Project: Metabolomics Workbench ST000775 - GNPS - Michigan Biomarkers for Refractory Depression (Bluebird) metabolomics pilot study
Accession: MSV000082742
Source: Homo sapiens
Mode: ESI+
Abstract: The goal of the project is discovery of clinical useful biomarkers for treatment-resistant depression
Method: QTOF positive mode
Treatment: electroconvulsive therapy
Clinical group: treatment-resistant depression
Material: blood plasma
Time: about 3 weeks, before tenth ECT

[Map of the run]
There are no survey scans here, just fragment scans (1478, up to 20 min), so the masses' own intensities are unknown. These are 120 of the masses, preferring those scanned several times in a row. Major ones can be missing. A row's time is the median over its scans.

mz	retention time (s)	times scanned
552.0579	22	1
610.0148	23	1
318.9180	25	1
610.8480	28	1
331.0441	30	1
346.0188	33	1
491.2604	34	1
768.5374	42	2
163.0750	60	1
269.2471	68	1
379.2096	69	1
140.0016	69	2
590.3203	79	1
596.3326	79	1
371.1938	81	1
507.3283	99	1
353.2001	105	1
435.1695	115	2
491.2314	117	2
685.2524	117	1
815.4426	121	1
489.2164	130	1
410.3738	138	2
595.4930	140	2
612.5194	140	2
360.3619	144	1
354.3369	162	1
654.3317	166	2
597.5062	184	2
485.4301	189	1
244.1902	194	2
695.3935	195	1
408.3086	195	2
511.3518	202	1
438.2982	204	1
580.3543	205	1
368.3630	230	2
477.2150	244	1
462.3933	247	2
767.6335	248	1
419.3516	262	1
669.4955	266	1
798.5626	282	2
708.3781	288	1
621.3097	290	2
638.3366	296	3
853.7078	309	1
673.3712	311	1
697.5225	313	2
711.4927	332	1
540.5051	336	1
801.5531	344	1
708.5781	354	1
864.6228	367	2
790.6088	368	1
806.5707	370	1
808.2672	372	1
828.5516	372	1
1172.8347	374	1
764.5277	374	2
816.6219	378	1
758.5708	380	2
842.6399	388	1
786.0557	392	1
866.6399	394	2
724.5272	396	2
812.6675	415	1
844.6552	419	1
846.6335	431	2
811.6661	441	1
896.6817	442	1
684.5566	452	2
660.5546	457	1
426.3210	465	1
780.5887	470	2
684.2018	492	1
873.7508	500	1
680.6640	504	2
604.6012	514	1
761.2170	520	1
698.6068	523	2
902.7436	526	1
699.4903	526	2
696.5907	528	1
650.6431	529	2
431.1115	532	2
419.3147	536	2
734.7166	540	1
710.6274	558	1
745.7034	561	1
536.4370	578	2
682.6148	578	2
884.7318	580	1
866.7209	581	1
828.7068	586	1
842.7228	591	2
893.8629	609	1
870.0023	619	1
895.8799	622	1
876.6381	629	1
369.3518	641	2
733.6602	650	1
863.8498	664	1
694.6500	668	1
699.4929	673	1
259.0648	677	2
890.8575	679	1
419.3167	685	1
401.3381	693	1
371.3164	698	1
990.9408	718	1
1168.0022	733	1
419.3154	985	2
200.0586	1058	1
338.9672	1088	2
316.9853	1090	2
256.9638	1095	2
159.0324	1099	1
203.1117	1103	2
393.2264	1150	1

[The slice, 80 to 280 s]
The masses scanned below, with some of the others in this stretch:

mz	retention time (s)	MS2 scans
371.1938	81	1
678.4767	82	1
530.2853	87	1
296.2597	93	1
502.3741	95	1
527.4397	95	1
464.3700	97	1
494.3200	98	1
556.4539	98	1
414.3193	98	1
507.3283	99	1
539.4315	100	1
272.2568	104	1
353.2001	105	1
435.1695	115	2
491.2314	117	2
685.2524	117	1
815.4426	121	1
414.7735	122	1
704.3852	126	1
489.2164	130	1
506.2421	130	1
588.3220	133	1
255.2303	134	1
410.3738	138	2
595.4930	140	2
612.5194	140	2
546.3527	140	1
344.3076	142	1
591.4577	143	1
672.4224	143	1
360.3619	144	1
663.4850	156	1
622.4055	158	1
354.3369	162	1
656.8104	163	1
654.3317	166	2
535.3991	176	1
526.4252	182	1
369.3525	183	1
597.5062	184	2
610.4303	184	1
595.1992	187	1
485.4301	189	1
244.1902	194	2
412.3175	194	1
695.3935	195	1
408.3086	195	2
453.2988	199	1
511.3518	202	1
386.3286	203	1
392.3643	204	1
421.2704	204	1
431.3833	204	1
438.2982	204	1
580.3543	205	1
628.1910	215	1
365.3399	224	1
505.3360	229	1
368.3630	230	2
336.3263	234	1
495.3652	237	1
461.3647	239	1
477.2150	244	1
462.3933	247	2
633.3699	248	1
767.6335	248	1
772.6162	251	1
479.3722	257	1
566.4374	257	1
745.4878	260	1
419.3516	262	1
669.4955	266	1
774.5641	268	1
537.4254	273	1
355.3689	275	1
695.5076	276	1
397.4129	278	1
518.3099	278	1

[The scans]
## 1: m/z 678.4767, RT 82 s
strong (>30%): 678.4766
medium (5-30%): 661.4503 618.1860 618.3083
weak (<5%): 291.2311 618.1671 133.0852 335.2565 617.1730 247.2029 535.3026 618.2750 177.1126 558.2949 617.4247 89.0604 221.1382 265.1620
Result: Likely formula C35H64O11 ([M+NH4]+, ion C35H68NO11+).

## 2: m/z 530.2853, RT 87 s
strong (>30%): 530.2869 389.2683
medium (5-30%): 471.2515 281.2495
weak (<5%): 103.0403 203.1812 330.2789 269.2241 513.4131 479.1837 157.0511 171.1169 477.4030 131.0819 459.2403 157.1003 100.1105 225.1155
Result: Best ion formula, uncertain: C26H45NO8P+.
Peak formulas, by exact mass:
530.2869 precursor
471.2515 C24H40O7P+
389.2683 C24H37O4+
330.2789 C22H36NO+
281.2495 C18H33O2+
203.1812 C15H23+
103.0403 C4H7O3+

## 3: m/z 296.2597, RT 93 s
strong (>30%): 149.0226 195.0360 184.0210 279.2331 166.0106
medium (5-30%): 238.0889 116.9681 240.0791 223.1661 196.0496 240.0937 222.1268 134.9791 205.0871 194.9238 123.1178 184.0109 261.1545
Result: Neutral losses: NH3 to 279.2331. Fragments with one fitting formula: 123.1178 C9H15+.

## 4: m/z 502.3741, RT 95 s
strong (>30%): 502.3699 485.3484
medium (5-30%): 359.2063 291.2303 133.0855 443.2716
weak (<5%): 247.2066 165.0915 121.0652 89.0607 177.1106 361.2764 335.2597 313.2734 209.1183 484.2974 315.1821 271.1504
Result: Neutral losses: NH3 to 485.3484.

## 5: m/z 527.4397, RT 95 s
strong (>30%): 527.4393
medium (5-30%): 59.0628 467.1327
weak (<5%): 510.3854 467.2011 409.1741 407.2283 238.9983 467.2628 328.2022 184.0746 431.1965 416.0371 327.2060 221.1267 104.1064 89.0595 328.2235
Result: Fragments with one fitting formula: 104.1064 C5H14NO+, 89.0595 C4H9O2+.

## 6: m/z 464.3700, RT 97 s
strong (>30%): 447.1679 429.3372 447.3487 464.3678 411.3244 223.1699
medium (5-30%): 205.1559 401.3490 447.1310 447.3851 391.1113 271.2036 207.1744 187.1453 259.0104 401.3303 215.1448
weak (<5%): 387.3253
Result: Best ion formula, uncertain: C28H50NO4+. A better scan would help confirm this.
Peak formulas, by exact mass:
447.3487 C28H47O4+
429.3372 C28H45O3+
411.3244 C28H43O2+
387.3253 C26H43O2+
223.1699 C14H23O2+
215.1448 C15H19O+
207.1744 C14H23O+

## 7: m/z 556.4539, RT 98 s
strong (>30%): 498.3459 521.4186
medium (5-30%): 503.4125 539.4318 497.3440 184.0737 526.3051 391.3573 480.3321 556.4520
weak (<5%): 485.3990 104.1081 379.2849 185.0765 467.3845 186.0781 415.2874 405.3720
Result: Best ion formula, uncertain: C32H62NO6+.
Ranked candidates for C32H58O6 [M+NH4]+:
13,20-dioxodotriacontanedioic acid, O=C(O)CCCCCCCCCCCC(=O)CCCCCCC(=O)CCCCCCCCCCCC(=O)O (0.34)
something else (0.66)
Peak formulas, by exact mass:
556.4520 precursor
539.4318 C32H59O6+
521.4186 C32H57O5+
503.4125 C32H55O4+
485.3990 C32H53O3+
391.3573 C26H47O2+

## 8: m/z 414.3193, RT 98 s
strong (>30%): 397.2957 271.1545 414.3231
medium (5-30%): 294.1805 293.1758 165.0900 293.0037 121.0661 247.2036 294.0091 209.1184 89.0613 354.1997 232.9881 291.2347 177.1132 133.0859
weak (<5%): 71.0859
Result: Likely formula C23H40O5 ([M+NH4]+, ion C23H44NO5+). A better scan would help confirm this.
Peak formulas, by exact mass:
414.3231 precursor
397.2957 C23H41O5+
271.1545 C14H23O5+
209.1184 C12H17O3+
121.0661 C8H9O+
71.0859 C5H11+

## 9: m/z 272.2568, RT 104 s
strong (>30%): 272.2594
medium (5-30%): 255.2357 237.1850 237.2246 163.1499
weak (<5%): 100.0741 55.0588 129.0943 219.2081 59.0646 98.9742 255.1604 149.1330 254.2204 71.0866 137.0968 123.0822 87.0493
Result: Best ion formula, uncertain: C16H34NO2+.

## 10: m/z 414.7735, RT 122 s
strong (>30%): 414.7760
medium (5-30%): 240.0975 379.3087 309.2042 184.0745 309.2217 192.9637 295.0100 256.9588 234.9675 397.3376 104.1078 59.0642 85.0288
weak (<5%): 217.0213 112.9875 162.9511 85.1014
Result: Fragments with one fitting formula: 104.1078 C5H14NO+, 85.1014 C6H13+, 85.0288 C4H5O2+. Commonly read as 104.1078 (choline), though other structures fit.

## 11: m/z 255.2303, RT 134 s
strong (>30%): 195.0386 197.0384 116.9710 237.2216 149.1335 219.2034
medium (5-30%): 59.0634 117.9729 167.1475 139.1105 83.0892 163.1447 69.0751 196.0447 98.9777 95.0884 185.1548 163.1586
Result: Neutral losses: H2O to 237.2216.

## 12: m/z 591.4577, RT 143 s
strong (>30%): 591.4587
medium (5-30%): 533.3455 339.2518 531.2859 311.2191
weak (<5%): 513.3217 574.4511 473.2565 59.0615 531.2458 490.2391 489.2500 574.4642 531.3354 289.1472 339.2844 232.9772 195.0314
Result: Best ion formula, uncertain: C34H64NaO6+. Another ion of the same compound would help confirm this.

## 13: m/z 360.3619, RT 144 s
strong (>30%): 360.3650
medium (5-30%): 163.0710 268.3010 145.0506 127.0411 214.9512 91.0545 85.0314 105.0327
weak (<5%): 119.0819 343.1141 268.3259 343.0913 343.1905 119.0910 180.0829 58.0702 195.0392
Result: Best ion formula, uncertain: C25H46N+.

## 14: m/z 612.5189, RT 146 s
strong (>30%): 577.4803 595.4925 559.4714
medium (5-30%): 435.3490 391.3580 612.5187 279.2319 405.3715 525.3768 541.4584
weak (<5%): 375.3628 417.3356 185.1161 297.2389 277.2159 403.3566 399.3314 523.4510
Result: Likely formula C36H66O6 ([M+NH4]+, ion C36H70NO6+).
Peak formulas, by exact mass:
612.5187 precursor
595.4925 C36H67O6+
577.4803 C36H65O5+
559.4714 C36H63O4+
405.3715 C27H49O2+
391.3580 C26H47O2+
375.3628 C26H47O+
279.2319 C18H31O2+

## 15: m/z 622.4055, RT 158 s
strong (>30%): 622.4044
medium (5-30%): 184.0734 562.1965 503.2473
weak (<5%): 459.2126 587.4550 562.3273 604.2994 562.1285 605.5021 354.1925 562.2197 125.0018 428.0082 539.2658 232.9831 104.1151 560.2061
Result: A weak lead: PC 23:1;O, C31H60NO9P, [M+H]+.

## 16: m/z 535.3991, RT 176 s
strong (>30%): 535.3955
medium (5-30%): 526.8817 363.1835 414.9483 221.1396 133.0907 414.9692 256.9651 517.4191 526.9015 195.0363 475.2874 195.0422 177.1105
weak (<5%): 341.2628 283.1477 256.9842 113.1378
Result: No annotation.

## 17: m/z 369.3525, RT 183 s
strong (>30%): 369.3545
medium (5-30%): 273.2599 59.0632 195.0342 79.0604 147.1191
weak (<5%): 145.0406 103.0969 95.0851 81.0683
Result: Fragments with one fitting formula: 103.0969 C3H11N4+, 95.0851 C7H11+.

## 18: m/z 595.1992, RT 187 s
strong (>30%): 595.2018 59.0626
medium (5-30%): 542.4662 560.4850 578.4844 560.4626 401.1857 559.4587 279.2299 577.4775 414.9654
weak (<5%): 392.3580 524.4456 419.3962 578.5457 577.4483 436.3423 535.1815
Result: Best ion formula, uncertain: C26H36NaO14+.

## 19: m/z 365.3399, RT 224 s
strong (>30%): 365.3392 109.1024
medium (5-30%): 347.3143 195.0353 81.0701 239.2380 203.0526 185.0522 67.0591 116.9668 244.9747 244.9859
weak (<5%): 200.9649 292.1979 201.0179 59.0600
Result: Fragments with one fitting formula: 109.1024 C8H13+, 81.0701 C6H9+.

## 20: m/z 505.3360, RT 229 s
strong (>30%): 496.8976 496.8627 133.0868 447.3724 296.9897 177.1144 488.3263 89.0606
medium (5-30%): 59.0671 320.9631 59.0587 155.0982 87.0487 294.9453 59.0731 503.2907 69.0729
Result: Fragments with one fitting formula: 133.0868 C6H13O3+, 89.0606 C4H9O2+. Commonly read as 133.0868 (polyethylene glycol unit), 89.0606 (polyethylene glycol unit), though other structures fit.

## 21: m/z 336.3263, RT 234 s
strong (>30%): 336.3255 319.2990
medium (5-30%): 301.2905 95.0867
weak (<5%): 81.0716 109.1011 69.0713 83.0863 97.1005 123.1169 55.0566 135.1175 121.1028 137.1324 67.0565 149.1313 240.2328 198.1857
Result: Composition C22H42NO+; not identified further.
Peak formulas, by exact mass:
336.3255 precursor
319.2990 C22H39O+
301.2905 C22H37+
137.1324 C10H17+
135.1175 C10H15+
123.1169 C9H15+
109.1011 C8H13+
97.1005 C7H13+
95.0867 C7H11+
83.0863 C6H11+

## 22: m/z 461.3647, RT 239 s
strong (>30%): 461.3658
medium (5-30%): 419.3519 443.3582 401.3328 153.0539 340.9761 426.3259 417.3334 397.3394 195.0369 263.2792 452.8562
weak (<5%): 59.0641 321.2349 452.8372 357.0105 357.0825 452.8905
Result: Best ion formula, uncertain: C29H49O4+. A better scan would help confirm this.

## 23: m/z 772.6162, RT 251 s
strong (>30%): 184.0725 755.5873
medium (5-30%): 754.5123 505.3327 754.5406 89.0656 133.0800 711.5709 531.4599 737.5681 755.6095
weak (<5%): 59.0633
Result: ether phosphatidylcholine; PC O-36:2; C44H86NO7P; [M+H]+.
Peak formulas, by exact mass:
711.5709 C42H80O6P+
505.3327 C26H50O7P+
184.0725 C5H15NO4P+

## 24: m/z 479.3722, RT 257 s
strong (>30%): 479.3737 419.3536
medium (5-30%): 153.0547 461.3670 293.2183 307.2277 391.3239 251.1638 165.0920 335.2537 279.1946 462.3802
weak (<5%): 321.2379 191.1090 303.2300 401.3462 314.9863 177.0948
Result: Likely formula C29H50O5 ([M+H]+, ion C29H51O5+).
Peak formulas, by exact mass:
479.3737 precursor
419.3536 C27H47O3+
391.3239 C25H43O3+
307.2277 C19H31O3+
279.1946 C17H27O3+
251.1638 C15H23O3+
165.0920 C10H13O2+
153.0547 C8H9O3+

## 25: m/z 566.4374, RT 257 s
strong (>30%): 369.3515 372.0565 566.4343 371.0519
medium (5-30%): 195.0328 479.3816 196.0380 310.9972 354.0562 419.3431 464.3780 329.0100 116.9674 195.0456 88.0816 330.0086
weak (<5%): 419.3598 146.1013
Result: Best ion formula, uncertain: C33H60NO6+. A better scan would help confirm this.

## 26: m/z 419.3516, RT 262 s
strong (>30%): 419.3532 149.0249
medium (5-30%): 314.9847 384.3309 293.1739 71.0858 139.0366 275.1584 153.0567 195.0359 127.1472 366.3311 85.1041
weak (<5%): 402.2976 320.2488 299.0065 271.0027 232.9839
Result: Likely formula C27H46O3 ([M+H]+, ion C27H47O3+).

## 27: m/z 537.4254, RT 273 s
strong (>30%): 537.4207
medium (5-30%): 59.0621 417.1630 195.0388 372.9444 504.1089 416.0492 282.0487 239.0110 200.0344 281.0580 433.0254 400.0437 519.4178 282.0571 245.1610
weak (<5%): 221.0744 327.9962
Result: Neutral losses: H2O to 519.4178.

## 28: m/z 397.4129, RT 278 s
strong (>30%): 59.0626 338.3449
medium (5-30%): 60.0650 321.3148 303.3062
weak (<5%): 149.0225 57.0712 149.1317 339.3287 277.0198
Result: Likely formula C25H53N2O ([M]+, ion C25H53N2O+).

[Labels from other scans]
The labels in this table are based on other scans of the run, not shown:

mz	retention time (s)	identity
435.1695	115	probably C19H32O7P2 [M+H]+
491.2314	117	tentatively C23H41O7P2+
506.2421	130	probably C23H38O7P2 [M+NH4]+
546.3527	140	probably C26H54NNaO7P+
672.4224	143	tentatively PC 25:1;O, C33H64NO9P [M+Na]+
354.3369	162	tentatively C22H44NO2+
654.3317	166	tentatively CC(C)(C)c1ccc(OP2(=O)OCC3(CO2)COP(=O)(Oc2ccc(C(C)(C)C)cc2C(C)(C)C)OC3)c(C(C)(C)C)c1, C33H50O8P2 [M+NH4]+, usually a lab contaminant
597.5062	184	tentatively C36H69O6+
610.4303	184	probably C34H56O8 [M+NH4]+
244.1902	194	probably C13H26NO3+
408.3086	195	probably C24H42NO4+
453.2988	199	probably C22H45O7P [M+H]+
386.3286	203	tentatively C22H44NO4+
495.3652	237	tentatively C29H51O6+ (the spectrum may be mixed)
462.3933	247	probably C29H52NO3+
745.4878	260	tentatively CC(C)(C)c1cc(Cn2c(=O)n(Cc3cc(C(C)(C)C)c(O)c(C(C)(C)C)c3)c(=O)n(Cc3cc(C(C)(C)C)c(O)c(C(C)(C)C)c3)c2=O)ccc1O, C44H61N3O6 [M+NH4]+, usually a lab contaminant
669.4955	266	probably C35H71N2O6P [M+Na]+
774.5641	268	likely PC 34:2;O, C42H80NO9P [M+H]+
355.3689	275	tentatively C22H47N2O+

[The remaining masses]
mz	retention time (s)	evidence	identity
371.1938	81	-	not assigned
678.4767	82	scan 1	probably C35H64O11 [M+NH4]+
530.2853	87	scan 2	tentatively C26H45NO8P+
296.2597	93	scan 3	not assigned
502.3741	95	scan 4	not assigned
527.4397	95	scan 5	not assigned
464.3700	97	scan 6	tentatively C28H50NO4+
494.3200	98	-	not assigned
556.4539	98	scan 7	tentatively C32H62NO6+
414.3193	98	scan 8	probably C23H40O5 [M+NH4]+
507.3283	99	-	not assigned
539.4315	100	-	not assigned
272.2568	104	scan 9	tentatively C16H34NO2+
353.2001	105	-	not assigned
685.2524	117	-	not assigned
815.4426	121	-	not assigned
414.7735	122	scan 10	not assigned
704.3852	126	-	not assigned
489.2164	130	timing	probably [M+H]+ of the molecule that gives 506.2421 (C23H38O7P2)
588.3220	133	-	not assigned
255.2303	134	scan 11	not assigned
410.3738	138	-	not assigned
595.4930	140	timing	probably [M+H]+ of the molecule that gives 612.5194 (C36H66O6)
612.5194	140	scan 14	probably C36H66O6 [M+NH4]+
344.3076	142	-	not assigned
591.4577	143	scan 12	tentatively C34H64NaO6+
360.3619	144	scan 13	tentatively C25H46N+
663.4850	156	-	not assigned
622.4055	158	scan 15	tentatively PC 23:1;O, C31H60NO9P [M+H]+
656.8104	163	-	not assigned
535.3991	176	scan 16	not assigned
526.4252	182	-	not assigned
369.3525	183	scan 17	not assigned
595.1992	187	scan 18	tentatively C26H36NaO14+
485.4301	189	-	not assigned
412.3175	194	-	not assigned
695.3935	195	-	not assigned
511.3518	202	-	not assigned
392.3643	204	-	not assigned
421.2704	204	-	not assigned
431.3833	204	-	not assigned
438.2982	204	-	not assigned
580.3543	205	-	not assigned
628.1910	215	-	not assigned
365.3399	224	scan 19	not assigned
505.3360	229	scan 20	not assigned
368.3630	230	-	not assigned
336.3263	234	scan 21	C22H42NO+
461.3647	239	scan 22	tentatively C29H49O4+
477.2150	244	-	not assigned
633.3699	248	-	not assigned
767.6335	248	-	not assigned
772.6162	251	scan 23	PC O-36:2, C44H86NO7P [M+H]+
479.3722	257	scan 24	probably C29H50O5 [M+H]+
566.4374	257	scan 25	tentatively C33H60NO6+
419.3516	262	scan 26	probably C27H46O3 [M+H]+
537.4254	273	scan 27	not assigned
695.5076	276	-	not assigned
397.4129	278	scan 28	probably C25H53N2O [M]+
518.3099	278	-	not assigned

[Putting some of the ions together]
- At 130 s, 2 masses probably come from one molecule, C23H38O7P2: 506.2421 [M+NH4]+ and 489.2164 [M+H]+.
- At 140 s, 2 masses probably come from one molecule, C36H66O6: 612.5194 [M+NH4]+ and 595.4930 [M+H]+.